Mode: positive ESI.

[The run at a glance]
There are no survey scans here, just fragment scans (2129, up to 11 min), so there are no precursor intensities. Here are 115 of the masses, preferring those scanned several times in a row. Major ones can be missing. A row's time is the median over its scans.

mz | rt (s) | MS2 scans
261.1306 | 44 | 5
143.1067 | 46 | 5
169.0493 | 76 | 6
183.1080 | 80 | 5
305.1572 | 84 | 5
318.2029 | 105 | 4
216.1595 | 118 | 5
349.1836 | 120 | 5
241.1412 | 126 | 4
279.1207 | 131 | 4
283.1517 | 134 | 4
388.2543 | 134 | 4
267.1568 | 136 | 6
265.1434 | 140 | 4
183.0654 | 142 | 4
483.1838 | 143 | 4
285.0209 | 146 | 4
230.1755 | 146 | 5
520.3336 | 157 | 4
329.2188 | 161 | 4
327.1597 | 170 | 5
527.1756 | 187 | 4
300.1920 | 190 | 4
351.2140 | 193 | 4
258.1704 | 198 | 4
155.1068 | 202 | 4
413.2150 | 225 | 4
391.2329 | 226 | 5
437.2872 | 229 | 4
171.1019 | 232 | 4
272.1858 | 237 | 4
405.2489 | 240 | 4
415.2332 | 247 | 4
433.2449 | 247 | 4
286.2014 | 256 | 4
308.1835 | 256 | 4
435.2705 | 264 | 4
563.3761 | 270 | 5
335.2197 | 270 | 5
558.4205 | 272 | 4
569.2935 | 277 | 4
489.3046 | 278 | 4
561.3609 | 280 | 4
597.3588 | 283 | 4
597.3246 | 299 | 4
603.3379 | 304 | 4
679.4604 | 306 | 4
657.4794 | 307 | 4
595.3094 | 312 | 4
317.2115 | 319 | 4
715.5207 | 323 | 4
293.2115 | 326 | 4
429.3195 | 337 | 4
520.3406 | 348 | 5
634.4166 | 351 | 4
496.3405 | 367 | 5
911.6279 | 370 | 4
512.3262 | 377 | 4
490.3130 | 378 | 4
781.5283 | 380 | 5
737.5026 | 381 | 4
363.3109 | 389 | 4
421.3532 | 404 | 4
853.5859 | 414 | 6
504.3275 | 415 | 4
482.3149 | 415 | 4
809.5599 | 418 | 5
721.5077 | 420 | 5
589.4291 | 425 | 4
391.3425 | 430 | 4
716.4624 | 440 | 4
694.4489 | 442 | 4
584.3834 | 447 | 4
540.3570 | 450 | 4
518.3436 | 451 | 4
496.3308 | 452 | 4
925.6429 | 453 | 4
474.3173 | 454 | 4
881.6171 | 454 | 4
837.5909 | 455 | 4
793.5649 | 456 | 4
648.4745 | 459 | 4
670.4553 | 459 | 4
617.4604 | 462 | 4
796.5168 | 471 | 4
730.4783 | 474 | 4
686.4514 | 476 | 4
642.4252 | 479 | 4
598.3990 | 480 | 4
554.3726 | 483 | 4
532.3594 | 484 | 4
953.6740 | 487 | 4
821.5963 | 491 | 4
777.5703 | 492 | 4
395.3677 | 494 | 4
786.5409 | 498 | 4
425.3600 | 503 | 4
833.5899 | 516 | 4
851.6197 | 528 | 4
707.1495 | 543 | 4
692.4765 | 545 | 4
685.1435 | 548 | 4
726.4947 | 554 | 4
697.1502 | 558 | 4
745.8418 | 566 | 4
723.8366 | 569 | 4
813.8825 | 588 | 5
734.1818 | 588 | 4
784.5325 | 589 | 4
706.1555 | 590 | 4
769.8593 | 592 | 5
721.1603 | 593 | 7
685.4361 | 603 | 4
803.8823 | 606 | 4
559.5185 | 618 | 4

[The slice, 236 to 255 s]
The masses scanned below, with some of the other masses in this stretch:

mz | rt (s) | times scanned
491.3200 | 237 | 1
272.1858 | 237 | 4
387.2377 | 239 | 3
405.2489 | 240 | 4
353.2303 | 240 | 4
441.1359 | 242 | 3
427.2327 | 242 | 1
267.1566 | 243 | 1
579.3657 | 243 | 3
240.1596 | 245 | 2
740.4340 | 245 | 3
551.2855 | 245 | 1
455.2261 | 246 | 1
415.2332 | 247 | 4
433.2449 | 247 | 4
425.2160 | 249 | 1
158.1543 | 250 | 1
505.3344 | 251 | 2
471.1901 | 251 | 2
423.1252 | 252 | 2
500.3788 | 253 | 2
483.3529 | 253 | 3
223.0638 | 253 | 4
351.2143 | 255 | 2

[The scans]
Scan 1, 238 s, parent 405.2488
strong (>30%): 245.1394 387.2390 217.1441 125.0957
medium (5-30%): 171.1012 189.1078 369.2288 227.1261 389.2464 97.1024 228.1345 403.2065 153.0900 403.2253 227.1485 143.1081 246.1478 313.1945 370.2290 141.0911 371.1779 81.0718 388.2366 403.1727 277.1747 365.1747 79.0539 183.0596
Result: Tentative composition C20H37O8+. This scan alone may not settle the call.

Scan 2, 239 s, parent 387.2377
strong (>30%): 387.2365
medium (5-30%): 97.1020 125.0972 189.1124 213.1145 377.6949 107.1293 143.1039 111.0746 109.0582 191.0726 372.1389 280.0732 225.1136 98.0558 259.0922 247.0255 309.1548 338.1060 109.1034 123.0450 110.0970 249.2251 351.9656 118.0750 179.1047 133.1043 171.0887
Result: Tentative composition C20H35O7+. This scan alone may not settle the call.

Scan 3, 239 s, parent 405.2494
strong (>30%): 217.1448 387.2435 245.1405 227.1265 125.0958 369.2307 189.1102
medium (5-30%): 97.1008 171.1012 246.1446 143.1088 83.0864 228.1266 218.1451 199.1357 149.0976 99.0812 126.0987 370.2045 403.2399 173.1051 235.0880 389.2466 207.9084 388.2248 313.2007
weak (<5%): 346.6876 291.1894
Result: Tentative composition C20H37O8+. This scan alone may not settle the call.

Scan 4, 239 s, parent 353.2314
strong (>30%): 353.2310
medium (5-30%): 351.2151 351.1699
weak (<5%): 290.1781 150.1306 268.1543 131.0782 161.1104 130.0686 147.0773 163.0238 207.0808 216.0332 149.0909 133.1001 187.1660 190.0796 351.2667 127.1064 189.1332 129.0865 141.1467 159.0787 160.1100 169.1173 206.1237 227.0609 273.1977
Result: Tentative composition C20H33O5+.

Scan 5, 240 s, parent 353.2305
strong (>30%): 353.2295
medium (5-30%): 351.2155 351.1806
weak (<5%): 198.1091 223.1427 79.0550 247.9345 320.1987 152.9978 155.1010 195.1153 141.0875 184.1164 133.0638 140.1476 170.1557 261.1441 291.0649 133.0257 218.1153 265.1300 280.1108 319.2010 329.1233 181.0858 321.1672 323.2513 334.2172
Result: Tentative composition C20H33O5+. This scan alone may not settle the call.

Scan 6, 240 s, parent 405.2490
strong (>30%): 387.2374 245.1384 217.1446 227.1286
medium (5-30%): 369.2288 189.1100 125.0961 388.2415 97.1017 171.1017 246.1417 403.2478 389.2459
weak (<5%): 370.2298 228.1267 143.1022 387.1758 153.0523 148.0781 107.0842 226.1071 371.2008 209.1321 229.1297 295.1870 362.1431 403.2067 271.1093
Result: Tentative composition C20H37O8+. This scan alone may not settle the call. Estimated probability 0.79.

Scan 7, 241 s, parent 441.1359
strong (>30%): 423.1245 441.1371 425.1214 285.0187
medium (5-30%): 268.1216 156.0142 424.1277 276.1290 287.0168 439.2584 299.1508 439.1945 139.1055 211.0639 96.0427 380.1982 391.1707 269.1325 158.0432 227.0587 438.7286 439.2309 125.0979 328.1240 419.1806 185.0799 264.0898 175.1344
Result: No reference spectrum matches. No formula scored well. Precursor loses H2O to 423.1245.

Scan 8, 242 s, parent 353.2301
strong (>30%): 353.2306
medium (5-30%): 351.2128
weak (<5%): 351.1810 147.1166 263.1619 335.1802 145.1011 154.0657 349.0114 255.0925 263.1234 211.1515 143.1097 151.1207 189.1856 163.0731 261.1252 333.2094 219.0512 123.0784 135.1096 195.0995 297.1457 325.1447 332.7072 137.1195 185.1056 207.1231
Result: Tentative composition C20H33O5+. This scan alone may not settle the call.

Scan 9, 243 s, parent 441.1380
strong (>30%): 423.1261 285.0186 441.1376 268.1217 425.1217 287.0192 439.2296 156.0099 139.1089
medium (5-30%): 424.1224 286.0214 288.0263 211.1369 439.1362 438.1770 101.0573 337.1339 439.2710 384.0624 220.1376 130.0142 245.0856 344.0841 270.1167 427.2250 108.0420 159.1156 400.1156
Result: Tentative composition C22H22FN4O3S+. This scan alone may not settle the call. Estimated probability 0.81.

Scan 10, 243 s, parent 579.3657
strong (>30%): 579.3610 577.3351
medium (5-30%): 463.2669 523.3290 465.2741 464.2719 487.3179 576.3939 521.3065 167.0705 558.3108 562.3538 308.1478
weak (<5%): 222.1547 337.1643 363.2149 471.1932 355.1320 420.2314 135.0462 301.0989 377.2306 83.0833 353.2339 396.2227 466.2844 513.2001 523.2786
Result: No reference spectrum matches. No formula scored well. Low-mass fragments fit 167.0705 C9H11O3+.

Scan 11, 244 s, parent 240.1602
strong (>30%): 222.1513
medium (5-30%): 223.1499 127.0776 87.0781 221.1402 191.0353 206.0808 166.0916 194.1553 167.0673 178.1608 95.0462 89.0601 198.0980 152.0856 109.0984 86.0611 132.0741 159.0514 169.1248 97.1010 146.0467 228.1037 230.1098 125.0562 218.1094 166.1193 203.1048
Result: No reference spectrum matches. No formula scored well. Precursor loses CH2O2 to 194.1553. Low-mass fragments fit 97.1010 C7H13+, 89.0601 C4H9O2+.

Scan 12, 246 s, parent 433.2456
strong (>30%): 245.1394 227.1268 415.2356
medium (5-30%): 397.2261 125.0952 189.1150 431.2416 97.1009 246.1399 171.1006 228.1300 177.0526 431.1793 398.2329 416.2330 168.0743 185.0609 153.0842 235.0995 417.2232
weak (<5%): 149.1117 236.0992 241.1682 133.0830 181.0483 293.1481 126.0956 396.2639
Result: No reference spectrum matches. No formula scored well. Precursor loses H2O to 415.2356. Low-mass fragments fit 97.1009 C7H13+.

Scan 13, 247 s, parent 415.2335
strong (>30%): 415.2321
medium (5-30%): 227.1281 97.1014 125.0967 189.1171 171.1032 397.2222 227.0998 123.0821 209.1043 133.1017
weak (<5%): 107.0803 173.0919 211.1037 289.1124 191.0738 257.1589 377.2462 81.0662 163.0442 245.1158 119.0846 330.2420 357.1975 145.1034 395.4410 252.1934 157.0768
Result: Fragment formulas: 125.0967 C8H13O+, 97.1014 C7H13+. Tentative composition C22H31N4O4+. Estimated probability 0.58.

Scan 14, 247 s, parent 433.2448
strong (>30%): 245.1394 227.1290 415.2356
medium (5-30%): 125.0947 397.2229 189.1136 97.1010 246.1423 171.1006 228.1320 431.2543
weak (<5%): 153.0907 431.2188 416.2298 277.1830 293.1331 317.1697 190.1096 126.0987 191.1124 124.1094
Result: Tentative composition C21H37O9+. This scan alone may not settle the call.

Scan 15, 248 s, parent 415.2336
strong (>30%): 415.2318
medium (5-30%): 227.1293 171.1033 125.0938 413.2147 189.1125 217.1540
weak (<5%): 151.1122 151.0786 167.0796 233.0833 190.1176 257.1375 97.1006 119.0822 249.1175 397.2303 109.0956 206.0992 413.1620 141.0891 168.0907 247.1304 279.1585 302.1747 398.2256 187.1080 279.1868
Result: Tentative composition C21H35O8+. This scan alone may not settle the call.

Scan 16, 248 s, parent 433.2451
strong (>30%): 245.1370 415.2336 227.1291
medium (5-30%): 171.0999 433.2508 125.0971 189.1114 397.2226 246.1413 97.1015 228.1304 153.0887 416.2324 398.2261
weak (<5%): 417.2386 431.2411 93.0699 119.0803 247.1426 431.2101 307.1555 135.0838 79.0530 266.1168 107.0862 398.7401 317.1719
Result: Tentative composition C21H37O9+. This scan alone may not settle the call. Estimated probability 0.69.

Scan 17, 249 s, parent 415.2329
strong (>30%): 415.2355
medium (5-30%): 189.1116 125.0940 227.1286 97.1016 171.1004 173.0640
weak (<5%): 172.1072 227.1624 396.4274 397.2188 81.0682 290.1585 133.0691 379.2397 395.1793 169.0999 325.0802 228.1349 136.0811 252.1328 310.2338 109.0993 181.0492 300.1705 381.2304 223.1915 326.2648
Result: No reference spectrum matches. No formula scored well. Low-mass fragments fit 172.1072 C7H14N3O2+, 97.1016 C7H13+.

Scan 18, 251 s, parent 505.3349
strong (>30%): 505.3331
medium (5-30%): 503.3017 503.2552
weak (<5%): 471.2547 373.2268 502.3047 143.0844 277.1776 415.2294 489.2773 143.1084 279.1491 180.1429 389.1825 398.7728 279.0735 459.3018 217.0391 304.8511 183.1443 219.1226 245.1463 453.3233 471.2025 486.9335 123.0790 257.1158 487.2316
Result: Composition C24H50NaO9+; not identified further. Another ion of the same compound would help confirm this.

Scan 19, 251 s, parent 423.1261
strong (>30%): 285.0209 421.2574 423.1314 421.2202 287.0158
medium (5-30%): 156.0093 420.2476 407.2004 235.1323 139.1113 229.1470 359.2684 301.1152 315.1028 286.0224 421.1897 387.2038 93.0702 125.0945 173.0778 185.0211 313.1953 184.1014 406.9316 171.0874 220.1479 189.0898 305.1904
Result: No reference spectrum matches. No formula scored well. Low-mass fragments fit 171.0874 C6H11N4O2+, 139.1113 C9H15O+, 93.0702 C7H9+.

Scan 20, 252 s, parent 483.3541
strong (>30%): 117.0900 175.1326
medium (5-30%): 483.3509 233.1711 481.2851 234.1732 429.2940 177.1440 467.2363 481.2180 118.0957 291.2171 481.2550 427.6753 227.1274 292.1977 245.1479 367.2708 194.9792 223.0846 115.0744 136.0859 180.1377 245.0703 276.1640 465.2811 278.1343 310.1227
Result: Fragment formulas: 291.2171 C15H31O5+, 227.1274 C12H19O4+, 175.1326 C9H19O3+, 117.0900 C6H13O2+. Tentatively PPG (8), CC(O)COC(C)COC(C)COC(C)COC(C)COC(C)COC(C)COC(C)CO (C24H50O9, [M+H]+). Estimated probability 0.60. Likely class: Organooxygen compounds.
Chance of each structure for C24H50O9 [M+H]+: PPG (8), CC(O)COC(C)COC(C)COC(C)COC(C)COC(C)COC(C)COC(C)CO (0.60) | something else (0.40)

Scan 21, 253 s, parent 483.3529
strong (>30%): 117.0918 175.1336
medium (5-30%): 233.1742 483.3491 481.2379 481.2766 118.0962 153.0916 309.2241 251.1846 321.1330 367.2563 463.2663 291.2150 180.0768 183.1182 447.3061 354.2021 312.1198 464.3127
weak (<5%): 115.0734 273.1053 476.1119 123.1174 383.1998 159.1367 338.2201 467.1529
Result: Assigned ions: 251.1846 C12H27O5+, 233.1742 C12H25O4+, 153.0916 C9H13O2+. Composition C24H51O9+; not identified further.

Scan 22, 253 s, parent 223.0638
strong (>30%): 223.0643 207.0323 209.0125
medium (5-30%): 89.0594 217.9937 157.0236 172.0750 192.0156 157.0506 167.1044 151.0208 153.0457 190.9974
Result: Likely siloxane background ion. This scan alone may not settle the call. Estimated probability 0.93.

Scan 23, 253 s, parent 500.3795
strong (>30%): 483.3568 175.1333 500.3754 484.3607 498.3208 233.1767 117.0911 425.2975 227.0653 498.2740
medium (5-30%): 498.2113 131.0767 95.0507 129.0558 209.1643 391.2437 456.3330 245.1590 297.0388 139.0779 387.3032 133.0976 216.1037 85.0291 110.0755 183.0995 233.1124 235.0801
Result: Appears at about the same time as scan 20, and together they fit one molecule, C24H50O9, as [M+H]+ there and [M+NH4]+ here. That would make the ion C24H54NO9+.

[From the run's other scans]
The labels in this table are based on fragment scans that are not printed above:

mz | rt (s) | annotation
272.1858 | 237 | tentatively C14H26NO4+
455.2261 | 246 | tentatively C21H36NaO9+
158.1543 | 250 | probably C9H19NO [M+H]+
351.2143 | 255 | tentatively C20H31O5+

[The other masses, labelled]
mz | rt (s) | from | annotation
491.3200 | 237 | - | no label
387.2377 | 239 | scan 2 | tentatively C20H35O7+
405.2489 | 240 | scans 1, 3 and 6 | tentatively C20H37O8+
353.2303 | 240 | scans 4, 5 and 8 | tentatively C20H33O5+
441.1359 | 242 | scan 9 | tentatively C22H22FN4O3S+
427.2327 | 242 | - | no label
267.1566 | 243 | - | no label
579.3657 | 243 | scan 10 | no label
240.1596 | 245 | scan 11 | no label
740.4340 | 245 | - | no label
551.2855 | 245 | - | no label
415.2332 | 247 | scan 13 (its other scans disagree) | tentatively C22H31N4O4+
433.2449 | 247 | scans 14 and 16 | tentatively C21H37O9+
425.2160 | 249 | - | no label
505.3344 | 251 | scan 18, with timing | probably [M+Na]+ of the molecule that gives 483.3529 (tentatively PPG (8)), usually a lab contaminant
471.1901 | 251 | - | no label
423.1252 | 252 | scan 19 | no label
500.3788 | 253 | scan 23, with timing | probably [M+NH4]+ of the molecule that gives 483.3529 (tentatively PPG (8)), usually a lab contaminant
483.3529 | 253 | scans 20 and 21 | tentatively PPG (8), C24H50O9 [M+H]+, usually a lab contaminant
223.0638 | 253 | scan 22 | probably a siloxane background ion

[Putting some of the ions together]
- At 253 s, 3 masses probably come from one molecule, tentatively PPG (8) (C24H50O9), usually a lab contaminant: 483.3529 [M+H]+, 505.3344 [M+Na]+ and 500.3788 [M+NH4]+.